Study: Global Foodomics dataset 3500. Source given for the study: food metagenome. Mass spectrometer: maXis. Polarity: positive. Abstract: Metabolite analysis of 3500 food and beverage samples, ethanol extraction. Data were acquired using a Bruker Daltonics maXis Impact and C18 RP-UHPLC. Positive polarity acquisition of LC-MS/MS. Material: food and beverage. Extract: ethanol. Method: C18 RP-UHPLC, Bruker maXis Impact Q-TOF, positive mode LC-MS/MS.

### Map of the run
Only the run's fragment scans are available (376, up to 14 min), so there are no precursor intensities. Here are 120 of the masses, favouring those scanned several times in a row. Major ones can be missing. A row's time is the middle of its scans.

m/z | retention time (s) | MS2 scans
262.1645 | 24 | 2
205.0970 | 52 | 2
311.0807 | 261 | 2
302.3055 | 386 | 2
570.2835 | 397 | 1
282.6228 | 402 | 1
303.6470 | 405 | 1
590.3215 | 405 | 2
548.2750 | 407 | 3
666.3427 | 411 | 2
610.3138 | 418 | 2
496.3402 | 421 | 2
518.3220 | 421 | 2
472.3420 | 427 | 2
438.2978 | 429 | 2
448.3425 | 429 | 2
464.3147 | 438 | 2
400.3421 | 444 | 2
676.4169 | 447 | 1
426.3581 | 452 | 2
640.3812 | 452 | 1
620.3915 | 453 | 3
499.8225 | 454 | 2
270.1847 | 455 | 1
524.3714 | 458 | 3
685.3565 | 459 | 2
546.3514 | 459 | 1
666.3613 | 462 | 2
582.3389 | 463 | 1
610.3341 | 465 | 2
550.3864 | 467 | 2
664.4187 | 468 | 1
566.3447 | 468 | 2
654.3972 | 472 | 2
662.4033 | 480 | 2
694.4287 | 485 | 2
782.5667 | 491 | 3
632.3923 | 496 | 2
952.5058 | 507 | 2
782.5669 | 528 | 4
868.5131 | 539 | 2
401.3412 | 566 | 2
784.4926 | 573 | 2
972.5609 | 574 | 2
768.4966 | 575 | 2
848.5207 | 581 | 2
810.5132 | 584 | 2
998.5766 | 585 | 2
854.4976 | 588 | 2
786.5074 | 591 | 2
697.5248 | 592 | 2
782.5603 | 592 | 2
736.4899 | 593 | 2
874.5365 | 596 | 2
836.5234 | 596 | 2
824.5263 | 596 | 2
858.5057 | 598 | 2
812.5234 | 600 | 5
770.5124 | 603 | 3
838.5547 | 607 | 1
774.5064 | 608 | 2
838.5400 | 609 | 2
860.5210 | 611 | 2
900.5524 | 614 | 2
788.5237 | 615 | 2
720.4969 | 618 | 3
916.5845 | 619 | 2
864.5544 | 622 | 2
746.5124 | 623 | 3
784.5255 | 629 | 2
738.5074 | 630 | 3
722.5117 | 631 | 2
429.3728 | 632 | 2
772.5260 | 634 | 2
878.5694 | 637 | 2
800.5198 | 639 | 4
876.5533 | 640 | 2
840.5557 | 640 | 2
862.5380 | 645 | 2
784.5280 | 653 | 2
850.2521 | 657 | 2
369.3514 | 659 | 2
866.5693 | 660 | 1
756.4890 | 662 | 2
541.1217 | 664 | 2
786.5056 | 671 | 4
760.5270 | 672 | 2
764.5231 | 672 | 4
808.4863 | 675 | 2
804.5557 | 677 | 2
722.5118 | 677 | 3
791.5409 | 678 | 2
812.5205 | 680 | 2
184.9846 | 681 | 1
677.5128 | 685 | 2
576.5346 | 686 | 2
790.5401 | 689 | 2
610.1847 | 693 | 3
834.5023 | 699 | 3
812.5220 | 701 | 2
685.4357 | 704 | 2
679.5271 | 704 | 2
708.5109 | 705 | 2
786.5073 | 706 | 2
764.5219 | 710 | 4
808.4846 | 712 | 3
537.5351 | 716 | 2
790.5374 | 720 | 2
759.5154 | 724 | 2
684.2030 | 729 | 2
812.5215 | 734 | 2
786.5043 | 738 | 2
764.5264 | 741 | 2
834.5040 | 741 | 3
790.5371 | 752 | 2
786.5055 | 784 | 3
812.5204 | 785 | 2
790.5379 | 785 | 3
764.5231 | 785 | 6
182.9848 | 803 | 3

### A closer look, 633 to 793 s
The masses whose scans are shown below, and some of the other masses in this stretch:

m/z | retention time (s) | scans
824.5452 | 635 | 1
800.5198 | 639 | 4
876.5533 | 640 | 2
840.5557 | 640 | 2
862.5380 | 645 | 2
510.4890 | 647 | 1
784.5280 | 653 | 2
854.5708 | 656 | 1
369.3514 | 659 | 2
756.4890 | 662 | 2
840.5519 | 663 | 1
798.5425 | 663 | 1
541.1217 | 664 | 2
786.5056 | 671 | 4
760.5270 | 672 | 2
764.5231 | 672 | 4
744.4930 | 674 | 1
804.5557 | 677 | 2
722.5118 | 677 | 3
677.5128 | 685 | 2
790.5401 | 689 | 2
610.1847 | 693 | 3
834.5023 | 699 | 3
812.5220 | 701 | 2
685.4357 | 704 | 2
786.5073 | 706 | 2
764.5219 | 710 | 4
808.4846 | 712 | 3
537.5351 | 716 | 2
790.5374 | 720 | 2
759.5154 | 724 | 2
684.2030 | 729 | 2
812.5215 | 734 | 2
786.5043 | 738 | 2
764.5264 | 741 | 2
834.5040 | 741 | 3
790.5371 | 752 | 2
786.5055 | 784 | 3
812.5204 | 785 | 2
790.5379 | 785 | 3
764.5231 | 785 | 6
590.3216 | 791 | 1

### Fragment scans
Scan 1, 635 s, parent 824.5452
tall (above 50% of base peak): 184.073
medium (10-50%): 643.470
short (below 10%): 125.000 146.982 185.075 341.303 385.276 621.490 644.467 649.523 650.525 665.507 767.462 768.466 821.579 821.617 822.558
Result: Composition C45H79NO10P+; not identified further. Confidence 1.00.
Assigned peaks:
- m/z 341.303 C21H41O3+

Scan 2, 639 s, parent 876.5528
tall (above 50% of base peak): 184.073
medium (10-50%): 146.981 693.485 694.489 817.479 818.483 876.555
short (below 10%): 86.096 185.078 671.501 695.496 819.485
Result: Composition C50H80NNaO8P+; not identified further. Confidence 0.95.
Assigned peaks:
- m/z 146.981 C2H5NaO4P+
- m/z 817.479 C47H71NaO8P+ (loss of C3H9N)
- m/z 818.483 C47H72NaO8P+•
- m/z 876.555 C50H80NNaO8P+ (precursor)

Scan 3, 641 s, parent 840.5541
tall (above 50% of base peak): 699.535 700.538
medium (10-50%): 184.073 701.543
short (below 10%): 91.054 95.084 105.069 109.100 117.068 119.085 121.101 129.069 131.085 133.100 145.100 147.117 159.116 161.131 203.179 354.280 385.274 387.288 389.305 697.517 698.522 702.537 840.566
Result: Composition C49H79NO8P+; not identified further. Confidence 0.99.
Assigned peaks:
- m/z 385.274 C25H37O3+
- m/z 699.535 C47H71O4+

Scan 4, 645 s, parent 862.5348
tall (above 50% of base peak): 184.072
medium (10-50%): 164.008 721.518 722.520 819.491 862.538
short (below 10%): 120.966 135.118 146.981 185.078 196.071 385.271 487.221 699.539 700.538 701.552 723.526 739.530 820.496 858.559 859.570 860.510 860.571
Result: Composition C49H78NNaO8P+; not identified further. Confidence 0.95. Class: Glycerophospholipids. Another ion of the same compound would help confirm this.
Assigned peaks:
- m/z 164.008 C2H8NNaO4P+
- m/z 819.491 C47H73NaO8P+ (loss of C2H5N)
- m/z 862.538 C49H78NNaO8P+ (precursor)

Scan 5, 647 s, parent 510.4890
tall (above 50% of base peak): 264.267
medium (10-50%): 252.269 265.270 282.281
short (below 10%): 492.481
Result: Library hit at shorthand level: Cer 18:1;O2/14:0 | C32H63NO3 | [M+H]+. Double-bond positions are not determined.
Assigned peaks:
- m/z 252.269 C17H34N+
- m/z 264.267 C18H34N+

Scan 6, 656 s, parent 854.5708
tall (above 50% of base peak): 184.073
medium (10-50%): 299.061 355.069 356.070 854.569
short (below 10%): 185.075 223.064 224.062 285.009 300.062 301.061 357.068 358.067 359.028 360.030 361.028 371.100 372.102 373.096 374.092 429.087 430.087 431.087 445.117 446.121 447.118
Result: Level 3: PC 42:10 | C50H80NO8P | [M+H]+. Sum composition; the individual chains are not resolved.
Assigned peaks:
- m/z 373.096 C23H18O3P+
- m/z 431.087 C21H20O8P+
- m/z 854.569 C50H81NO8P+ (precursor)

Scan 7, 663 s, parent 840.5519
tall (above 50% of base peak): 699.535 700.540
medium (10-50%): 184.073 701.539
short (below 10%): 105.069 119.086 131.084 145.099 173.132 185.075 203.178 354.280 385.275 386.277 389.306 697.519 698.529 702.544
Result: Composition C49H79NO8P+; not identified further. Confidence 0.99. Class: Glycerophospholipids.
Assigned peaks:
- m/z 119.086 C9H11+
- m/z 354.280 C24H36NO+
- m/z 697.519 C47H69O4+
- m/z 699.535 C47H71O4+
- m/z 700.540 C43H75NO4P+

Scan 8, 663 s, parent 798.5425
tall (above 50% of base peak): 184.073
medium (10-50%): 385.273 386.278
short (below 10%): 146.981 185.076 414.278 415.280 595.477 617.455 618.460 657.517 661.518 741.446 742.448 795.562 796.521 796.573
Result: Ion formula probably C47H77NO7P+. Confidence 0.65. Class: Glycerophospholipids.
Assigned peaks:
- m/z 385.273 C25H37O3+
- m/z 414.278 C29H36NO+
- m/z 661.518 C44H69O4+

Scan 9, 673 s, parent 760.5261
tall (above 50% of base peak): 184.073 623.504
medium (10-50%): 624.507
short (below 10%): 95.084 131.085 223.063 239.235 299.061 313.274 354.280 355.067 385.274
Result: ether phosphatidylcholine; PC O-36:8; C44H74NO7P; [M+H]+. Only the total of carbons and double bonds is known.
Assigned peaks:
- m/z 239.235 C16H31O+
- m/z 623.504 C41H67O4+

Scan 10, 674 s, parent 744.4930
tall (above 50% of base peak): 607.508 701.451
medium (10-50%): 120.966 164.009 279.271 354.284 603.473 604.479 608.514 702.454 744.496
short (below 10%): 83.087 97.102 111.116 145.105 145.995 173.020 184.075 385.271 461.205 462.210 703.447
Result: Composition C41H72NNaO7P+; not identified further. Confidence 0.91.
Assigned peaks:
- m/z 111.116 C8H15+
- m/z 461.205 C23H35NaO6P+
- m/z 607.508 C37H70NO3P+•
- m/z 701.451 C39H67NaO7P+ (loss of C2H5N)
- m/z 744.496 C41H72NNaO7P+ (precursor)

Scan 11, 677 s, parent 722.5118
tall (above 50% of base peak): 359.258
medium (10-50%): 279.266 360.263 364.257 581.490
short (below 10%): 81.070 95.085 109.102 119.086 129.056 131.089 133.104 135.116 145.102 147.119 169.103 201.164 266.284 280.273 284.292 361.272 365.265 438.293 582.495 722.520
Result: Composition C41H73NO7P+; not identified further. This scan alone may not settle the call. Confidence 0.98.
Assigned peaks:
- m/z 95.085 C7H11+
- m/z 119.086 C9H11+
- m/z 135.116 C10H15+
- m/z 266.284 C18H36N+
- m/z 279.266 C19H35O+
- m/z 359.258 C23H35O3+
- m/z 581.490 C39H65O3+

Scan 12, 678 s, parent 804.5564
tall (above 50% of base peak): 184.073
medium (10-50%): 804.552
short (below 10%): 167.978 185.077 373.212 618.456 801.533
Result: phosphatidylcholine; PC 38:7; C46H78NO8P; [M+H]+.

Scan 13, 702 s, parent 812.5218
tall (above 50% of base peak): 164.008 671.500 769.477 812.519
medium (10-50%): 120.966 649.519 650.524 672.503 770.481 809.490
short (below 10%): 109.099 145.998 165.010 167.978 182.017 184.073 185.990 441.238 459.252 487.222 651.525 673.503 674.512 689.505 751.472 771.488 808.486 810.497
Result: C45H76NNaO8P+; most likely C45H76NO8P as [M+Na]+. No structure assigned. Confidence 0.94.
Assigned peaks:
- m/z 145.998 C2H6NNaO3P+
- m/z 164.008 C2H8NNaO4P+
- m/z 649.519 C43H69O4+
- m/z 689.505 C43H70NaO5+
- m/z 769.477 C43H71NaO8P+ (loss of C2H5N)
- m/z 770.481 C43H72NaO8P+•
- m/z 771.488 C43H73NaO8P+ (loss of C2H3N)
- m/z 812.519 C45H76NNaO8P+ (precursor)

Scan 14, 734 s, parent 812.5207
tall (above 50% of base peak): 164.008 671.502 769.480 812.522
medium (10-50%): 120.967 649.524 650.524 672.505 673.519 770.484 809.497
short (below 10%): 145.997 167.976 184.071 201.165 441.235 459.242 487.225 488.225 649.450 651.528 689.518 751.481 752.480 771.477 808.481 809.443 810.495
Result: Composition C45H76NNaO8P+; not identified further. Confidence 0.94.
Assigned peaks:
- m/z 145.997 C2H6NNaO3P+
- m/z 164.008 C2H8NNaO4P+
- m/z 441.235 C21H39NaO6P+
- m/z 487.225 C27H36O6P+
- m/z 673.519 C41H72NO4P+•
- m/z 812.522 C45H76NNaO8P+ (precursor)

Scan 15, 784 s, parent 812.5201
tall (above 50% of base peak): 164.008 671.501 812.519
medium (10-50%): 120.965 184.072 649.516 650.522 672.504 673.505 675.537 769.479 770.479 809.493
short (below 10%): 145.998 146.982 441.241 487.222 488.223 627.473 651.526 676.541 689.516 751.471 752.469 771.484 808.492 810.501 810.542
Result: Composition C45H76NNaO8P+; not identified further. Confidence 0.94.
Assigned peaks:
- m/z 145.998 C2H6NNaO3P+
- m/z 146.982 C2H5NaO4P+
- m/z 164.008 C2H8NNaO4P+
- m/z 769.479 C43H71NaO8P+ (loss of C2H5N)
- m/z 812.519 C45H76NNaO8P+ (precursor)

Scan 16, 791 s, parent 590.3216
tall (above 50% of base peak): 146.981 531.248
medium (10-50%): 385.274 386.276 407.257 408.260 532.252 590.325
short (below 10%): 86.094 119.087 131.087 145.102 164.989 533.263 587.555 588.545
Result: Tentatively the lipid LPC 22:6 (C30H50NO7P, [M+Na]+). Confidence 0.66.
Assigned peaks:
- m/z 146.981 C2H5NaO4P+
- m/z 385.274 C25H37O3+
- m/z 407.257 C27H35O3+
- m/z 408.260 C21H40NNaO3P+
- m/z 531.248 C27H41NaO7P+ (loss of C3H9N)
- m/z 533.263 C27H43NaO7P+ (loss of C3H7N)
- m/z 590.325 C30H50NNaO7P+ (precursor)

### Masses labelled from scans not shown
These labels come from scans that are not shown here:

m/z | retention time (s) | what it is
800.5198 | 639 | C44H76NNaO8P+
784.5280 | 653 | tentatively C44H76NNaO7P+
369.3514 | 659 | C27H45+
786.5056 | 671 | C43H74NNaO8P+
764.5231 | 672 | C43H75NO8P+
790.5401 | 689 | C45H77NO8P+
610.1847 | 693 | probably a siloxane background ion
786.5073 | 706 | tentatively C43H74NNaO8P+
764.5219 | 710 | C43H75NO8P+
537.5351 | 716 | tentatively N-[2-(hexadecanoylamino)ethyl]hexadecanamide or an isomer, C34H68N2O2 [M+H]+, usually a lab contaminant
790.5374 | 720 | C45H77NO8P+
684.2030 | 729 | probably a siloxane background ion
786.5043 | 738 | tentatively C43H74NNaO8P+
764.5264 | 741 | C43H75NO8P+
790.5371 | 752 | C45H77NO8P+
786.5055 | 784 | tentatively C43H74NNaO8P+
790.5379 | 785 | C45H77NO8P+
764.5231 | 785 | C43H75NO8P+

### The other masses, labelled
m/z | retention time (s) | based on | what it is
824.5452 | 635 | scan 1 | C45H79NO10P+
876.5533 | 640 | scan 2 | C50H80NNaO8P+
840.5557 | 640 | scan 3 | C49H79NO8P+
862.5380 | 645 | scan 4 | probably C49H78NNaO8P+
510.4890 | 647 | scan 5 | putatively Cer 18:1;O2/14:0, C32H63NO3 [M+H]+
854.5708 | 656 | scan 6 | PC 42:10, C50H80NO8P [M+H]+
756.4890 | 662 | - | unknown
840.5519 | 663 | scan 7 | C49H79NO8P+
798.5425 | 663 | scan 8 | tentatively C47H77NO7P+
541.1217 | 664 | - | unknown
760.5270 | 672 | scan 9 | PC O-36:8, C44H74NO7P [M+H]+
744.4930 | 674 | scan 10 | C41H72NNaO7P+
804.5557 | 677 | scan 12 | PC 38:7, C46H78NO8P [M+H]+
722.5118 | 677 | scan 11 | probably C41H73NO7P+
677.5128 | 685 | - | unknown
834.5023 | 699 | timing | probably [M+2Na-H]+ of the molecule that gives 812.5220 (C45H76NO8P)
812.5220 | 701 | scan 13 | probably C45H76NO8P [M+Na]+
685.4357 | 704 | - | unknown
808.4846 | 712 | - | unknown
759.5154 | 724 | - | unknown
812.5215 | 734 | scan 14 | C45H76NNaO8P+
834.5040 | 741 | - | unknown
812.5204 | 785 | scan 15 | C45H76NNaO8P+
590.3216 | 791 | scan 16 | tentatively LPC 22:6, C30H50NO7P [M+Na]+

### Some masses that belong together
- At 701 s, 2 masses probably come from one molecule, C45H76NO8P: 812.5220 [M+Na]+ and 834.5023 [M+2Na-H]+.